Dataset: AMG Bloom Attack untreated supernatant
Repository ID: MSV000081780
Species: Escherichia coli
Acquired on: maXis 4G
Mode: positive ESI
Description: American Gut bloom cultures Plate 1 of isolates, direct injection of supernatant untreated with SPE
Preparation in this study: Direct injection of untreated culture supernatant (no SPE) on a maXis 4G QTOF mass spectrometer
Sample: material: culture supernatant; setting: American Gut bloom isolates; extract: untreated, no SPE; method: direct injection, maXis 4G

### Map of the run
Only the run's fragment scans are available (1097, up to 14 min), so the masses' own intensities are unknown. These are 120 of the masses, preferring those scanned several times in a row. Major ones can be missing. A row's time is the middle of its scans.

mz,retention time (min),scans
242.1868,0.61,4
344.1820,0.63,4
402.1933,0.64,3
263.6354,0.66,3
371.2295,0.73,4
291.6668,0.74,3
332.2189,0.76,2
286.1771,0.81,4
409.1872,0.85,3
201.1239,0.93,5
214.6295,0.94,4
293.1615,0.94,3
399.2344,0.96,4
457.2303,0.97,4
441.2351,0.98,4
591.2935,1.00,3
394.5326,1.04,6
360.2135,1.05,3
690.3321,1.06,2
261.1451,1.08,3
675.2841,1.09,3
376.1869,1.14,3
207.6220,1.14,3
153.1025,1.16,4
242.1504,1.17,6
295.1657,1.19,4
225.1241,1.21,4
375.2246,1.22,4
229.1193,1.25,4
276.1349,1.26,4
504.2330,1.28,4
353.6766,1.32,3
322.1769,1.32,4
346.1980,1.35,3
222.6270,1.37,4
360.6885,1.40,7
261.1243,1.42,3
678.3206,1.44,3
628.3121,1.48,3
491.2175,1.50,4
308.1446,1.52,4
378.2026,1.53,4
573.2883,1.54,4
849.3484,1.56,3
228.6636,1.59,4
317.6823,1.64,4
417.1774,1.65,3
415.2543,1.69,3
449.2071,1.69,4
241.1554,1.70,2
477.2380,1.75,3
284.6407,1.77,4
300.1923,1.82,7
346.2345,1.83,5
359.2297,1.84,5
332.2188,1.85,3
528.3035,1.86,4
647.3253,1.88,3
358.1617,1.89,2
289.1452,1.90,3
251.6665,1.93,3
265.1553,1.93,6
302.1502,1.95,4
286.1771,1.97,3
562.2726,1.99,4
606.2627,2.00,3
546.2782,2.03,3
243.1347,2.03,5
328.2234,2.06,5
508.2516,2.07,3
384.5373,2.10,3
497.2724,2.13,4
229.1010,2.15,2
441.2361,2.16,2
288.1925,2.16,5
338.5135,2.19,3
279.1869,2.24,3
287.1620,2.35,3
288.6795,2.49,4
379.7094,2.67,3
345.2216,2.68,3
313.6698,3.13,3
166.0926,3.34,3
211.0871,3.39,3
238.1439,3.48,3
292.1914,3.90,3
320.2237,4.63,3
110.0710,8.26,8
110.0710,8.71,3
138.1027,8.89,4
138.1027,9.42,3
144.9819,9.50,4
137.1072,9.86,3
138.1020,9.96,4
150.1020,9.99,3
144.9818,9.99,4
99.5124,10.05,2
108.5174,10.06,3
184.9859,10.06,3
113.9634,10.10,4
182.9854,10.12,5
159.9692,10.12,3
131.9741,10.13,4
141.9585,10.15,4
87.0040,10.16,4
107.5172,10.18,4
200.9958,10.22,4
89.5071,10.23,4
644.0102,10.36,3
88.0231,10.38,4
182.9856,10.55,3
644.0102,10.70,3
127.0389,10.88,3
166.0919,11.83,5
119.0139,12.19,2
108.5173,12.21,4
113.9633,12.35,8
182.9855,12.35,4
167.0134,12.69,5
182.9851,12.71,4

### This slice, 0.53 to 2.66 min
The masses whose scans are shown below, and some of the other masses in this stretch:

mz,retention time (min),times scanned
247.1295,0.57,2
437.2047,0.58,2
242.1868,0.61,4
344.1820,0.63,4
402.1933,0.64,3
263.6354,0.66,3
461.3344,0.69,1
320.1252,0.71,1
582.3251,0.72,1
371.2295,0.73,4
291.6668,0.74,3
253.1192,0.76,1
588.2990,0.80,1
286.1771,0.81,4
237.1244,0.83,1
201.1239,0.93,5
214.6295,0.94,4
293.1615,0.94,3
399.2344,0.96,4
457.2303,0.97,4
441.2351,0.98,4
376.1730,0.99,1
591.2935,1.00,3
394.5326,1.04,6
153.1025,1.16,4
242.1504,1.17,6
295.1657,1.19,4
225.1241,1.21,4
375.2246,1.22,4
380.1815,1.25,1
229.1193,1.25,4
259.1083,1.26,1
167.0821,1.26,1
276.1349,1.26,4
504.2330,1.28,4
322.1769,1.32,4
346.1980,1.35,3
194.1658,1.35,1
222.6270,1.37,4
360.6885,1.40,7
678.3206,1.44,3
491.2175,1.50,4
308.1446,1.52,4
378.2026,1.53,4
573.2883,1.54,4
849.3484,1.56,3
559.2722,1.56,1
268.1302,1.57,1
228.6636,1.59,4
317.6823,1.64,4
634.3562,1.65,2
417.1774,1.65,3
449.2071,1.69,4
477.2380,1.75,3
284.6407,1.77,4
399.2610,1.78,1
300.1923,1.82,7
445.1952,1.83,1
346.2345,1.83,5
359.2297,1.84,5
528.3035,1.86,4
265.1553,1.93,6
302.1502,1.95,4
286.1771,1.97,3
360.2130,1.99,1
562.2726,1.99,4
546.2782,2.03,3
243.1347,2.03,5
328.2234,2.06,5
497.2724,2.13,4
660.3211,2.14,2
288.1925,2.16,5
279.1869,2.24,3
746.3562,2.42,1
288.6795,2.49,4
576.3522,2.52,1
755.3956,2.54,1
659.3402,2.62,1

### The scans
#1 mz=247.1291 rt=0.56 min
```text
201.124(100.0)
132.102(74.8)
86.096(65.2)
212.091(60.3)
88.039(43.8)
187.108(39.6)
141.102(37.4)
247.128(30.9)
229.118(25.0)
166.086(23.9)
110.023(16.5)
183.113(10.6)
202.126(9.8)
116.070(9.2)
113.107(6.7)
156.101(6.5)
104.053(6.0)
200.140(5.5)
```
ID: Ion formula C10H19N2O5+; adduct and structure open. (p = 1.00). Class: Carboxylic acids and derivatives. May be an in-source fragment.
Peak formulas, by exact mass:
  86.096: C5H12N+
  88.039: C3H6NO2+
  110.023: C5H4NO2+
  113.107: C6H13N2+
  116.070: C5H10NO2+
  132.102: C6H14NO2+
  141.102: C7H13N2O+
  156.101: C8H14NO2+ loss of C2H5NO3
  166.086: C9H12NO2+
  183.113: C9H15N2O2+ loss of CH2O2 + H2O
  187.108: C8H15N2O3+ loss of C2H4O2
  201.124: C9H17N2O3+ loss of CH2O2
  212.091: C10H14NO4+ loss of H2O + NH3
  229.118: C10H17N2O4+ loss of H2O
  247.128: C10H19N2O5+ (precursor)

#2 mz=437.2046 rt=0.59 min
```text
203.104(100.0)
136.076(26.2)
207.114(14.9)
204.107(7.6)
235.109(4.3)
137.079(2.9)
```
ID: Ion formula C20H29N4O7+; adduct and structure open. A better scan would help confirm this.

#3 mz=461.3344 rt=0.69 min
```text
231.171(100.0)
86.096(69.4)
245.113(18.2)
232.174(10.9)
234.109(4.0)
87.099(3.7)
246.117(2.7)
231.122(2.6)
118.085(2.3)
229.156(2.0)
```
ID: Ion formula C22H45N4O6+; adduct and structure open. (p = 0.99). Class: Carboxylic acids and derivatives.
Peak formulas, by exact mass:
  86.096: C5H12N+
  231.171: C11H23N2O3+
  245.113: C10H17N2O5+

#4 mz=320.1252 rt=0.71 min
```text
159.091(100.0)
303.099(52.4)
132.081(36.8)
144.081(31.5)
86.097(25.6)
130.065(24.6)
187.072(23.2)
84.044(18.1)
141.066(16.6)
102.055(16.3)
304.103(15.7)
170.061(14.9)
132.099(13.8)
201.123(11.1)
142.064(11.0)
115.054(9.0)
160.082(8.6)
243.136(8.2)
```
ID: Likely Tryptophyl-Aspartate, NC(Cc1c[nH]c2ccccc12)C(=O)NC(CC(=O)O)C(=O)O or a close isomer (C15H17N3O5, [M+H]+). (p = 0.71). Class: Carboxylic acids and derivatives.
Peak formulas, by exact mass:
  84.044: C4H6NO+
  86.097: C5H12N+
  102.055: C4H8NO2+
  115.054: C9H7+
  130.065: C9H8N+
  132.081: C9H10N+
  141.066: C6H9N2O2+
  144.081: C10H10N+
  159.091: C10H11N2+
  187.072: C7H11N2O4+

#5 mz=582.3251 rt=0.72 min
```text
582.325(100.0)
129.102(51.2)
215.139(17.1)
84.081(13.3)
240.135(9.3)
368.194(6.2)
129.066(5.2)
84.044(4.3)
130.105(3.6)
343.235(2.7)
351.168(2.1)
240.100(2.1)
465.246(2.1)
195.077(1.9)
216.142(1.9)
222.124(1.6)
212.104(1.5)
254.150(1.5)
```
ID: Ion C26H44N7O8+, likely [M+H]+ of C26H43N7O8; structure open. (p = 0.99). Class: Polypeptides.
Peak formulas, by exact mass:
  84.044: C4H6NO+
  84.081: C5H10N+
  129.066: C5H9N2O2+
  129.102: C6H13N2O+
  215.139: C10H19N2O3+
  368.194: C16H26N5O5+
  582.325: C26H44N7O8+ (precursor)

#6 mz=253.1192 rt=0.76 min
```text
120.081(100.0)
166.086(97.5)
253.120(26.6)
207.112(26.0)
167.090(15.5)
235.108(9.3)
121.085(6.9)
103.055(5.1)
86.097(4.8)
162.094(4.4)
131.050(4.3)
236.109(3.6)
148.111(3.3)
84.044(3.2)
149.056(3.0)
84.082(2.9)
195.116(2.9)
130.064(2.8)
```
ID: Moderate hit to Ser-phe, NC(CO)C(=O)NC(Cc1ccccc1)C(=O)O; C12H16N2O4 as [M+H]+. The formula is firmer than the structure. Compound class: Carboxylic acids and derivatives.
Peak formulas, by exact mass:
  84.044: C4H6NO+
  84.082: C5H10N+
  86.097: C5H12N+
  120.081: C8H10N+
  149.056: C4H9N2O4+
  166.086: C9H12NO2+ loss of C3H5NO2
  207.112: C11H15N2O2+ loss of CH2O2
  235.108: C12H15N2O3+ loss of H2O
  253.120: C12H17N2O4+ (precursor)

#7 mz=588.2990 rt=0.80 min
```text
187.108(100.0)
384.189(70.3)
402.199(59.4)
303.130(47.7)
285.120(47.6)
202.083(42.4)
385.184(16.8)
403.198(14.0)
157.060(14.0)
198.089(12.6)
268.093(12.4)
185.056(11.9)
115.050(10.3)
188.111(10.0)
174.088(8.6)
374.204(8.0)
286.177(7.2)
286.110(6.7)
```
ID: Ion C24H42N7O10+, likely [M+H]+ of C24H41N7O10; structure open. (p = 0.93). Class: Carboxylic acids and derivatives.
Peak formulas, by exact mass:
  115.050: C4H7N2O2+
  157.060: C6H9N2O3+
  187.108: C8H15N2O3+
  285.120: C11H17N4O5+
  303.130: C11H19N4O6+
  374.204: C15H28N5O6+
  403.198: C19H31O9+

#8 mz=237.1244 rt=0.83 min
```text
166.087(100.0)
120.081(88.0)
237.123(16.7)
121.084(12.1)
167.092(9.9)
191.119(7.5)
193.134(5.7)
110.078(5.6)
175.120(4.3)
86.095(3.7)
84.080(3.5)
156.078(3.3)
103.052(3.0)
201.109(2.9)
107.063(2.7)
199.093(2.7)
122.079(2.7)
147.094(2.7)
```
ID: Ion C12H17N2O3+, likely [M+H]+ of C12H16N2O3; structure open. (p = 0.95). Class: Carboxylic acids and derivatives.
Structure candidates for C12H16N2O3 [M+H]+, most likely first:
  Ala-phe, CC(N)C(=O)NC(Cc1ccccc1)C(=O)O (0.29)
  none of these (0.71)
Peak formulas, by exact mass:
  120.081: C8H10N+
  166.087: C9H12NO2+ loss of C3H5NO
  193.134: C11H17N2O+ loss of CO2
  237.123: C12H17N2O3+ (precursor)

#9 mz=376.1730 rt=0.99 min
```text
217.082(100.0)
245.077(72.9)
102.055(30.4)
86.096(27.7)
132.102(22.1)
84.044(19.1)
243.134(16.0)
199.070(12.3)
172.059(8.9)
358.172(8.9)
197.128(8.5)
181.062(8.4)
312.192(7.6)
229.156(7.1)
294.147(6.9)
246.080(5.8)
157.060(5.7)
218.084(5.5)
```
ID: Ion C15H26N3O8+, likely [M+H]+ of C15H25N3O8; structure open. (p = 0.96). Class: Polypeptides.
Structure candidates for C15H25N3O8 [M+H]+, most likely first:
  Asp-Glu-Leu, CC(C)CC(NC(=O)C(CCC(=O)O)NC(=O)C(N)CC(=O)O)C(=O)O (0.10)
  Asp-Glu-Ile, CCC(C)C(NC(=O)C(CCC(=O)O)NC(=O)C(N)CC(=O)O)C(=O)O (0.07)
  Glu-Asp-Ile, CCC(C)C(NC(=O)C(CC(=O)O)NC(=O)C(N)CCC(=O)O)C(=O)O (0.04)
  none of these (0.79)
Peak formulas, by exact mass:
  84.044: C4H6NO+
  86.096: C5H12N+
  102.055: C4H8NO2+
  132.102: C6H14NO2+
  157.060: C6H9N2O3+
  172.059: C7H10NO4+
  197.128: C10H17N2O2+
  199.070: C8H11N2O4+
  217.082: C8H13N2O5+
  243.134: C11H19N2O4+
  245.077: C9H13N2O6+

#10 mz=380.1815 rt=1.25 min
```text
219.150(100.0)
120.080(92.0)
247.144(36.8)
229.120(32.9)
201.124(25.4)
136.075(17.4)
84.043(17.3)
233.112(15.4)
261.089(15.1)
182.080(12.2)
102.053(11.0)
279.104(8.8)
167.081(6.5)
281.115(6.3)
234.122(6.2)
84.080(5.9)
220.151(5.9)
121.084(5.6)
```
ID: Ion C18H26N3O6+, likely [M+H]+ of C18H25N3O6; structure open. (p = 0.97). Class: Polypeptides.
Structure candidates for C18H25N3O6 [M+H]+, most likely first:
  Phe-Val-Asp, CC(C)C(NC(=O)C(N)Cc1ccccc1)C(=O)NC(CC(=O)O)C(=O)O (0.19)
  none of these (0.81)
Peak formulas, by exact mass:
  84.043: C4H6NO+
  84.080: C5H10N+
  120.080: C8H10N+
  136.075: C8H10NO+
  167.081: C8H11N2O2+
  182.080: C9H12NO3+
  201.124: C9H17N2O3+
  219.150: C13H19N2O+
  229.120: C13H15N3O+•
  233.112: C9H17N2O5+
  247.144: C14H19N2O2+
  261.089: C16H11N3O+•

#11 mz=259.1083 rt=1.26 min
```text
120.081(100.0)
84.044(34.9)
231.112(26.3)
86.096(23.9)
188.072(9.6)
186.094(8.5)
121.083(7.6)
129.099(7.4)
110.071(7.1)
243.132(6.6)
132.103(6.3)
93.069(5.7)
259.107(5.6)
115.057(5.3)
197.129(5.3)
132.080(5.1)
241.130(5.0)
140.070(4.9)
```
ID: Ion formula C14H15N2O3+; adduct and structure open. (p = 0.99). Class: Carboxylic acids and derivatives.
Structure candidates for C14H16N2O4 [M+H-H2O]+, most likely first:
  3-(5-benzyl-3,6-dioxopiperazin-2-yl)propanoic acid, O=C(O)CCC1NC(=O)C(Cc2ccccc2)NC1=O (0.41)
  none of these (0.59)
Peak formulas, by exact mass:
  84.044: C4H6NO+
  93.069: C7H9+
  120.081: C8H10N+
  132.080: C9H10N+
  140.070: C7H10NO2+
  231.112: C13H15N2O2+ loss of CO
  259.107: C14H15N2O3+ (precursor)

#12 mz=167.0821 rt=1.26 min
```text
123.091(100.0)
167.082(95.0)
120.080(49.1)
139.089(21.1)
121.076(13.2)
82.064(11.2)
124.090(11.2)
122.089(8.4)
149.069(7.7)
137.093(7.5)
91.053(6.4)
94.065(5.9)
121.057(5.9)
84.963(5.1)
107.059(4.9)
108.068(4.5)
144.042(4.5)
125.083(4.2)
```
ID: Ion C8H11N2O2+, likely [M+H]+ of C8H10N2O2; structure open. (p = 0.93).
Structure candidates for C8H10N2O2 [M+H]+, most likely first:
  CCc1nc(C(=O)O)cnc1C (in silico) (0.04)
  CCc1cnc(C)c(C(=O)O)n1 (in silico) (0.03)
  CCc1ncc(C)nc1C(=O)O (in silico) (0.03)
  none of these (0.90)
Peak formulas, by exact mass:
  82.064: C5H8N+ loss of C3H3NO2
  94.065: C6H8N+ loss of C2H3NO2
  121.076: C7H9N2+ loss of CH2O2
  123.091: C7H11N2+ loss of CO2
  167.082: C8H11N2O2+ (precursor)

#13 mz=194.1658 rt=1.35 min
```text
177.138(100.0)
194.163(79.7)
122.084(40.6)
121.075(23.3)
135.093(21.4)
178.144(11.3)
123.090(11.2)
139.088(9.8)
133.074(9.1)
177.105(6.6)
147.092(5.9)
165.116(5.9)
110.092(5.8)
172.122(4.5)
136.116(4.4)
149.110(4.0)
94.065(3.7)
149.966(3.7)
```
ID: Ion C11H20N3+, likely [M+H]+ of C11H19N3; structure open. A better scan would help confirm this. (p = 0.87).
Peak formulas, by exact mass:
  122.084: C7H10N2+•
  177.138: C11H17N2+ loss of NH3
  194.163: C11H20N3+ (precursor)

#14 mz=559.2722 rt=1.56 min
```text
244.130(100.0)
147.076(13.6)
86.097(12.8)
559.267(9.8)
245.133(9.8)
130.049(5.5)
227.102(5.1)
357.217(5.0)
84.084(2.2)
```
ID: Ion C23H39N6O10+, likely [M+H]+ of C23H38N6O10; structure open. (p = 0.96). Class: Polypeptides.
Peak formulas, by exact mass:
  86.097: C5H12N+
  130.049: C5H8NO3+
  147.076: C5H11N2O3+
  227.102: C10H15N2O4+
  357.217: C21H29N2O3+
  559.267: C23H39N6O10+ (precursor)

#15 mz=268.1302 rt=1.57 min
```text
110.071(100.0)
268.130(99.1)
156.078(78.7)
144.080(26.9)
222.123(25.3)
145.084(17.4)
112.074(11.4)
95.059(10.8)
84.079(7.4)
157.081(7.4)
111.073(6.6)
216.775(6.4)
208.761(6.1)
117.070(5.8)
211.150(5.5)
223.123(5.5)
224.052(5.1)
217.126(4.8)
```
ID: Ion C12H18N3O4+, likely [M+H]+ of C12H17N3O4; structure open. (p = 0.90). Class: Carboxylic acids and derivatives.
Peak formulas, by exact mass:
  95.059: C5H7N2+
  110.071: C5H8N3+
  117.070: C9H9+
  144.080: C10H10N+
  222.123: C11H16N3O2+ loss of CH2O2
  268.130: C12H18N3O4+ (precursor)

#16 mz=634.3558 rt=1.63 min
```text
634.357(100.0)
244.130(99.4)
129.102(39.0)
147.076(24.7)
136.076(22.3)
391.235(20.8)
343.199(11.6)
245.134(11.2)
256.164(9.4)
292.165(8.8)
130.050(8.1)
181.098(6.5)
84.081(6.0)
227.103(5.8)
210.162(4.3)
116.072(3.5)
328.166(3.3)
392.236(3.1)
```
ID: Ion C30H48N7O8+, likely [M+H]+ of C30H47N7O8; structure open. (p = 0.98). Class: Carboxylic acids and derivatives.
Structure candidates for C30H47N7O8 [M+H]+, most likely first:
  CC(C)C(NC(=O)C(CCCCN)NC(=O)C(N)Cc1ccc(O)cc1)C(=O)N1CCCC1C(=O)NC(CCC(N)=O)C(=O)O (in silico) (0.21)
  CC(C)C(NC(=O)C(Cc1ccc(O)cc1)NC(=O)C(N)CCCCN)C(=O)N1CCCC1C(=O)NC(CCC(N)=O)C(=O)O (in silico) (0.04)
  none of these (0.75)
Peak formulas, by exact mass:
  84.081: C5H10N+
  129.102: C6H13N2O+
  130.050: C5H8NO3+
  136.076: C8H10NO+
  147.076: C5H11N2O3+
  256.164: C12H22N3O3+
  292.165: C15H22N3O3+
  634.357: C30H48N7O8+ (precursor)

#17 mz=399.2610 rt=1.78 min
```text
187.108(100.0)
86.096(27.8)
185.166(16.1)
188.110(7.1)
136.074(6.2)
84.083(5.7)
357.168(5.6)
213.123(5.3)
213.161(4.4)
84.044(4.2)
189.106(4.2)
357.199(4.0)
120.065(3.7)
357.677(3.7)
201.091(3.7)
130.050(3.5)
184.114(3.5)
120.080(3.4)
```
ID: Ion C19H35N4O5+, likely [M+H]+ of C19H34N4O5; structure open. (p = 0.76). Class: Polypeptides.
Structure candidates for C19H34N4O5 [M+H]+, most likely first:
  CCC(C)C(NC(=O)C(N)C(C)C)C(=O)N1CCCC1C(=O)NC(C)C(=O)O (in silico) (0.07)
  CC(C)CC(N)C(=O)NC(C(=O)N1CCCC1C(=O)NC(C)C(=O)O)C(C)C (in silico) (0.05)
  CCC(C)C(N)C(=O)NC(C(=O)N1CCCC1C(=O)NC(C)C(=O)O)C(C)C (in silico) (0.03)
  CC(C)CC(NC(=O)C(N)C(C)C)C(=O)N1CCCC1C(=O)NC(C)C(=O)O (in silico) (0.03)
  none of these (0.82)
Peak formulas, by exact mass:
  84.044: C4H6NO+
  86.096: C5H12N+
  187.108: C8H15N2O3+
  213.123: C10H17N2O3+

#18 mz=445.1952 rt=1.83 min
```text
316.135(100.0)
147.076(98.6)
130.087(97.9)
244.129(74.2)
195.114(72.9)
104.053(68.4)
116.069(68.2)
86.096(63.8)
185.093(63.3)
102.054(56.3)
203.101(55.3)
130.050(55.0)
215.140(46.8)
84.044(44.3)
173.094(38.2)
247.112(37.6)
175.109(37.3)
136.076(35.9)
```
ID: Low-mass fragments fit 147.076 C5H11N2O3+, 136.076 C8H10NO+, 130.050 C5H8NO3+, 102.054 C4H8NO2+, 86.096 C5H12N+, 84.044 C4H6NO+. Possible markers: 136.076 (tyrosine immonium), 86.096 (leucine or isoleucine immonium), 84.044 (glutamate or glutamine fragment).

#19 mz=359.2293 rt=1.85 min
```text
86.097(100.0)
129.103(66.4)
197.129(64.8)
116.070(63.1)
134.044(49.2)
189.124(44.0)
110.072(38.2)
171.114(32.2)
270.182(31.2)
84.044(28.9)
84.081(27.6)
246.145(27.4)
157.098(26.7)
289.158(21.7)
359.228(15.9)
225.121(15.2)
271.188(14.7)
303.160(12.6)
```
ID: Ion C16H31N4O5+, likely [M+H]+ of C16H30N4O5; structure open. (p = 0.94).
Peak formulas, by exact mass:
  84.044: C4H6NO+
  84.081: C5H10N+
  86.097: C5H12N+
  110.072: C5H8N3+
  116.070: C5H10NO2+
  129.103: C6H13N2O+
  134.044: C4H8NO4+
  157.098: C7H13N2O2+
  189.124: C8H17N2O3+
  197.129: C10H17N2O2+
  246.145: C10H20N3O4+
  359.228: C16H31N4O5+ (precursor)

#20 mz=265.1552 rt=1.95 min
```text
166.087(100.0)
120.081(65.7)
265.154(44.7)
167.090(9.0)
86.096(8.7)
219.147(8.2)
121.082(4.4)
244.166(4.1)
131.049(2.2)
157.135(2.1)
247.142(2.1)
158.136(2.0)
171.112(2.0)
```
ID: Ion C14H21N2O3+, likely [M+H]+ of C14H20N2O3; structure open. (p = 1.00). Class: Carboxylic acids and derivatives.
Peak formulas, by exact mass:
  86.096: C5H12N+
  120.081: C8H10N+
  166.087: C9H12NO2+ loss of C5H9NO
  265.154: C14H21N2O3+ (precursor)

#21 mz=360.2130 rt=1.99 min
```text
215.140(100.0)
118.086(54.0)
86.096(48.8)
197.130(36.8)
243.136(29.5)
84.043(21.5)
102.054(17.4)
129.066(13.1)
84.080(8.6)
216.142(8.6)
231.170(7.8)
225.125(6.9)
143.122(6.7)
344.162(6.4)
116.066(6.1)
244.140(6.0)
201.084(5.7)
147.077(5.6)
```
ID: Low-mass fragments fit 118.086 C5H12NO2+, 102.054 C4H8NO2+, 86.096 C5H12N+. Possible markers: 86.096 (leucine or isoleucine immonium).

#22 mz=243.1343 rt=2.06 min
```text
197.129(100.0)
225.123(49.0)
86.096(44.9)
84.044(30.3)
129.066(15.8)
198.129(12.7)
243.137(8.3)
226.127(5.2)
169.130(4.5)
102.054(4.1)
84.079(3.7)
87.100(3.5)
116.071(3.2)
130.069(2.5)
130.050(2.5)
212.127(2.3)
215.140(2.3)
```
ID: Ion formula C11H19N2O4+; adduct and structure open. (p = 1.00). Class: Carboxylic acids and derivatives.
Peak formulas, by exact mass:
  84.044: C4H6NO+
  86.096: C5H12N+
  129.066: C5H9N2O2+
  197.129: C10H17N2O2+ loss of CH2O2
  225.123: C11H17N2O3+ loss of H2O

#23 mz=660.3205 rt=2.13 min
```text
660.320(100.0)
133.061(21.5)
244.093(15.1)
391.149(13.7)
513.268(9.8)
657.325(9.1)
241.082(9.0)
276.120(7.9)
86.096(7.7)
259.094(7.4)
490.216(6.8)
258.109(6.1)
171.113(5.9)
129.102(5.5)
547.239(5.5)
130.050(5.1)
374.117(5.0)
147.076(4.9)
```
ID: Ion C27H46N7O12+, likely [M+H]+ of C27H45N7O12; structure open. (p = 0.98). Class: Polypeptides.
Peak formulas, by exact mass:
  86.096: C5H12N+
  129.102: C6H13N2O+
  130.050: C5H8NO3+
  133.061: C4H9N2O3+
  147.076: C5H11N2O3+
  171.113: C8H15N2O2+
  276.120: C11H14N7O2+
  391.149: C19H23N2O7+
  547.239: C26H35N4O9+
  660.320: C27H46N7O12+ (precursor)

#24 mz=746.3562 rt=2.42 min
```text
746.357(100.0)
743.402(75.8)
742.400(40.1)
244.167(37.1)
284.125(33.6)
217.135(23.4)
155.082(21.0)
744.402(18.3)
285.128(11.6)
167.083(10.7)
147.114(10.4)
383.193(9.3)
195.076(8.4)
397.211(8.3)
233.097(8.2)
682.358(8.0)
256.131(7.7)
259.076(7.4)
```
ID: Ion C35H52N7O9S+, likely [M+H]+ of C35H51N7O9S; structure open. (p = 0.88). Class: Polypeptides. A better scan would help confirm this.
Structure candidates for C35H51N7O9S [M+H]+, most likely first:
  CS(=O)CCC(NC(=O)C1CCC(=O)N1)C(=O)N1CCCC1C(=O)NC(Cc1ccccc1)C(=O)N1CCCC1C(=O)NC(CCCCN)C(=O)O (in silico) (0.17)
  none of these (0.83)
Peak formulas, by exact mass:
  155.082: C7H11N2O2+
  195.076: C9H11N2O3+
  233.097: C17H13O+
  746.357: C35H52N7O9S+ (precursor)

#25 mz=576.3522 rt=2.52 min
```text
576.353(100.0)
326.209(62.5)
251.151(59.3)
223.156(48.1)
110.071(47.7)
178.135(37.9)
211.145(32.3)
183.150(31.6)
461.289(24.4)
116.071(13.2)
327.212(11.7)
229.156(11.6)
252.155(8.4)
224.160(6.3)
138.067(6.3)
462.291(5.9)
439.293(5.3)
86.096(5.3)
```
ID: Ion C28H46N7O6+, likely [M+H]+ of C28H45N7O6; structure open. (p = 0.99). Class: Polypeptides.
Structure candidates for C28H45N7O6 [M+H]+, most likely first:
  CC(C)CC(NC(=O)C1CCCN1C(=O)C(CC(C)C)NC(=O)C(N)Cc1cnc[nH]1)C(=O)N1CCCC1C(=O)O (0.13)
  CCC(C)C(NC(=O)C1CCCN1C(=O)C(NC(=O)C(N)Cc1cnc[nH]1)C(C)CC)C(=O)N1CCCC1C(=O)O (in silico) (0.04)
  CCC(C)C(NC(=O)C(N)Cc1cnc[nH]1)C(=O)N1CCCC1C(=O)NC(CC(C)C)C(=O)N1CCCC1C(=O)O (in silico) (0.03)
  none of these (0.80)
Peak formulas, by exact mass:
  86.096: C5H12N+
  110.071: C5H8N3+
  116.071: C5H10NO2+
  138.067: C6H8N3O+
  183.150: C10H19N2O+
  223.156: C13H21NO2+•
  229.156: C11H21N2O3+
  251.151: C14H21NO3+•
  326.209: C17H24N7+
  576.353: C28H46N7O6+ (precursor)

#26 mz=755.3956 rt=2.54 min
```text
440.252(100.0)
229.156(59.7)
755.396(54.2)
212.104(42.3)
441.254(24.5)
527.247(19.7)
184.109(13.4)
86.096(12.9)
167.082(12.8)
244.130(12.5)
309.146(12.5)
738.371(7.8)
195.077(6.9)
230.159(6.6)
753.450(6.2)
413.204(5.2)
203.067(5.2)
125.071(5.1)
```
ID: Ion C33H55N8O12+, likely [M+H]+ of C33H54N8O12; structure open. (p = 0.97).
Peak formulas, by exact mass:
  86.096: C5H12N+
  125.071: C6H9N2O+
  167.082: C8H11N2O2+
  203.067: C8H7N6O+
  755.396: C33H55N8O12+ (precursor)

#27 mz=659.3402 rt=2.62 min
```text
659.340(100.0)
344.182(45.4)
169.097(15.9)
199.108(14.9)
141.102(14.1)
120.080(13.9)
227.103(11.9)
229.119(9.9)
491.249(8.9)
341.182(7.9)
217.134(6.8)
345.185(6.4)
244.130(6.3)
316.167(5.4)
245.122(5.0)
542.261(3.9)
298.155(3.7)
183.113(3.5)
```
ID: Ion C32H47N6O9+, likely [M+H]+ of C32H46N6O9; structure open. (p = 0.97). Class: Carboxylic acids and derivatives.
Structure candidates for C32H46N6O9 [M+H]+, most likely first:
  CC(N)C(=O)N1CCCC1C(=O)NC(Cc1ccccc1)C(=O)N1CCCC1C(=O)NC(CCC(=O)O)C(=O)NC(C(=O)O)C(C)C (in silico) (0.23)
  none of these (0.77)
Peak formulas, by exact mass:
  120.080: C8H10N+
  141.102: C7H13N2O+
  169.097: C8H13N2O2+
  183.113: C9H15N2O2+
  199.108: C9H15N2O3+
  217.134: C13H17N2O+
  298.155: C17H20N3O2+
  344.182: C15H26N3O6+
  491.249: C24H35N4O7+
  542.261: C27H36N5O7+
  659.340: C32H47N6O9+ (precursor)

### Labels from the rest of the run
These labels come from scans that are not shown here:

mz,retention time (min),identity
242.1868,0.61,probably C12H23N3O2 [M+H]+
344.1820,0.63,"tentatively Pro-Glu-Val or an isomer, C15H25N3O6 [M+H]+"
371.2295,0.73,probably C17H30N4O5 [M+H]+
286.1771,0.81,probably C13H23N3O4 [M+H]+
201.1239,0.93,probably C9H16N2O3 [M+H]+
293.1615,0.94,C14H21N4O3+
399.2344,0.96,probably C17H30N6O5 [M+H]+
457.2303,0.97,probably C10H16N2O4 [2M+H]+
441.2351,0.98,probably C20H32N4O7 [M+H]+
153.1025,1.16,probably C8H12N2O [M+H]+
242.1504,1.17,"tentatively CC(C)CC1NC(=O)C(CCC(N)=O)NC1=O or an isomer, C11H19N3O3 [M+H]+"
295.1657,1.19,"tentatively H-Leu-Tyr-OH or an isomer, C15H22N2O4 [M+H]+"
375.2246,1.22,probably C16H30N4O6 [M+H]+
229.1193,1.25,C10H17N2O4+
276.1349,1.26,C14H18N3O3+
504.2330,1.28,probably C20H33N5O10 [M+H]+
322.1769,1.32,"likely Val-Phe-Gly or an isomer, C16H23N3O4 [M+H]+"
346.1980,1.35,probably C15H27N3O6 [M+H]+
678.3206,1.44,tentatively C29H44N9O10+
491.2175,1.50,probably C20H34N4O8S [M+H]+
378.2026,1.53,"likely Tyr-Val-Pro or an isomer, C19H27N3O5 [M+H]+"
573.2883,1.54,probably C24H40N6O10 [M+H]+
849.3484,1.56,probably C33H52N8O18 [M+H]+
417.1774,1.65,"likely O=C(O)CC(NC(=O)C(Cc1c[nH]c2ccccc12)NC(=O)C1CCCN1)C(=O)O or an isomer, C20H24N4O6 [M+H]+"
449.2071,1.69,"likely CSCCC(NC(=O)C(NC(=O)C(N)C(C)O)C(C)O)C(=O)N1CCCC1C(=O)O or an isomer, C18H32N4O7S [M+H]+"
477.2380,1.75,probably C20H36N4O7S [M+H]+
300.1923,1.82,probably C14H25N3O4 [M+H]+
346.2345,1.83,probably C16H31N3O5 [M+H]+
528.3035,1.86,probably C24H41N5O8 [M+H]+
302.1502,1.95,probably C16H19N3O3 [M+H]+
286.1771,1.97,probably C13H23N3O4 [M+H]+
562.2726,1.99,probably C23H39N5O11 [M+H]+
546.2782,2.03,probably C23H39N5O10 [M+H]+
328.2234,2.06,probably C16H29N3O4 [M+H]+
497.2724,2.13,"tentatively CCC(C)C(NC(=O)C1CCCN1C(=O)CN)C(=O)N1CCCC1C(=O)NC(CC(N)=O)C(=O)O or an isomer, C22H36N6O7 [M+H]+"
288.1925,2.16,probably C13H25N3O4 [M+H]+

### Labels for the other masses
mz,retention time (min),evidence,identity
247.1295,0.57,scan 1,C10H19N2O5+
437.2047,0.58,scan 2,probably C20H29N4O7+
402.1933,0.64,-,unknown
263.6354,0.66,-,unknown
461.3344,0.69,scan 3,C22H45N4O6+
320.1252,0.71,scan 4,"likely Tryptophyl-Aspartate or an isomer, C15H17N3O5 [M+H]+"
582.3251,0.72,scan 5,probably C26H43N7O8 [M+H]+
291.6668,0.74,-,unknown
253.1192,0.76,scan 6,"tentatively Ser-phe or an isomer, C12H16N2O4 [M+H]+"
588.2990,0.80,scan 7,probably C24H41N7O10 [M+H]+
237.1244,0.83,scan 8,probably C12H16N2O3 [M+H]+
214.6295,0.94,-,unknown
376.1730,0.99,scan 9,probably C15H25N3O8 [M+H]+
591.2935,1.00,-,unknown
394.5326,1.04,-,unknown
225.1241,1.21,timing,probably [M+H-NH3]+ of the molecule that gives 242.1504 (tentatively CC(C)CC1NC(=O)C(CCC(N)=O)NC1=O or an isomer)
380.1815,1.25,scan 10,probably C18H25N3O6 [M+H]+
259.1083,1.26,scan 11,C14H15N2O3+
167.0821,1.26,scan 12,probably C8H10N2O2 [M+H]+
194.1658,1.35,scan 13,probably C11H19N3 [M+H]+
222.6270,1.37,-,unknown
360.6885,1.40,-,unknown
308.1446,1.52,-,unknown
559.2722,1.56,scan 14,probably C23H38N6O10 [M+H]+
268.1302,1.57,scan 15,probably C12H17N3O4 [M+H]+
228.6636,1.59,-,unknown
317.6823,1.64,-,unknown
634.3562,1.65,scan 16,probably C30H47N7O8 [M+H]+
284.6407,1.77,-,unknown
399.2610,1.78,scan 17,probably C19H34N4O5 [M+H]+
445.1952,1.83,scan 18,unknown
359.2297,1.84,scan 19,probably C16H30N4O5 [M+H]+
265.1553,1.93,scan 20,probably C14H20N2O3 [M+H]+
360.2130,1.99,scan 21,unknown
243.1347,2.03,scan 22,C11H19N2O4+
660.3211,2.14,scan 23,probably C27H45N7O12 [M+H]+
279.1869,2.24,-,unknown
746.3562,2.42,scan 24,probably C35H51N7O9S [M+H]+
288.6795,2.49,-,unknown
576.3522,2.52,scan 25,probably C28H45N7O6 [M+H]+
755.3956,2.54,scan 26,probably C33H54N8O12 [M+H]+
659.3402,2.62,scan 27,probably C32H46N6O9 [M+H]+

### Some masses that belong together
- At 1.17 min, 2 masses probably come from one molecule, tentatively CC(C)CC1NC(=O)C(CCC(N)=O)NC1=O or an isomer (C11H19N3O3): 242.1504 [M+H]+ and 225.1241 [M+H-NH3]+.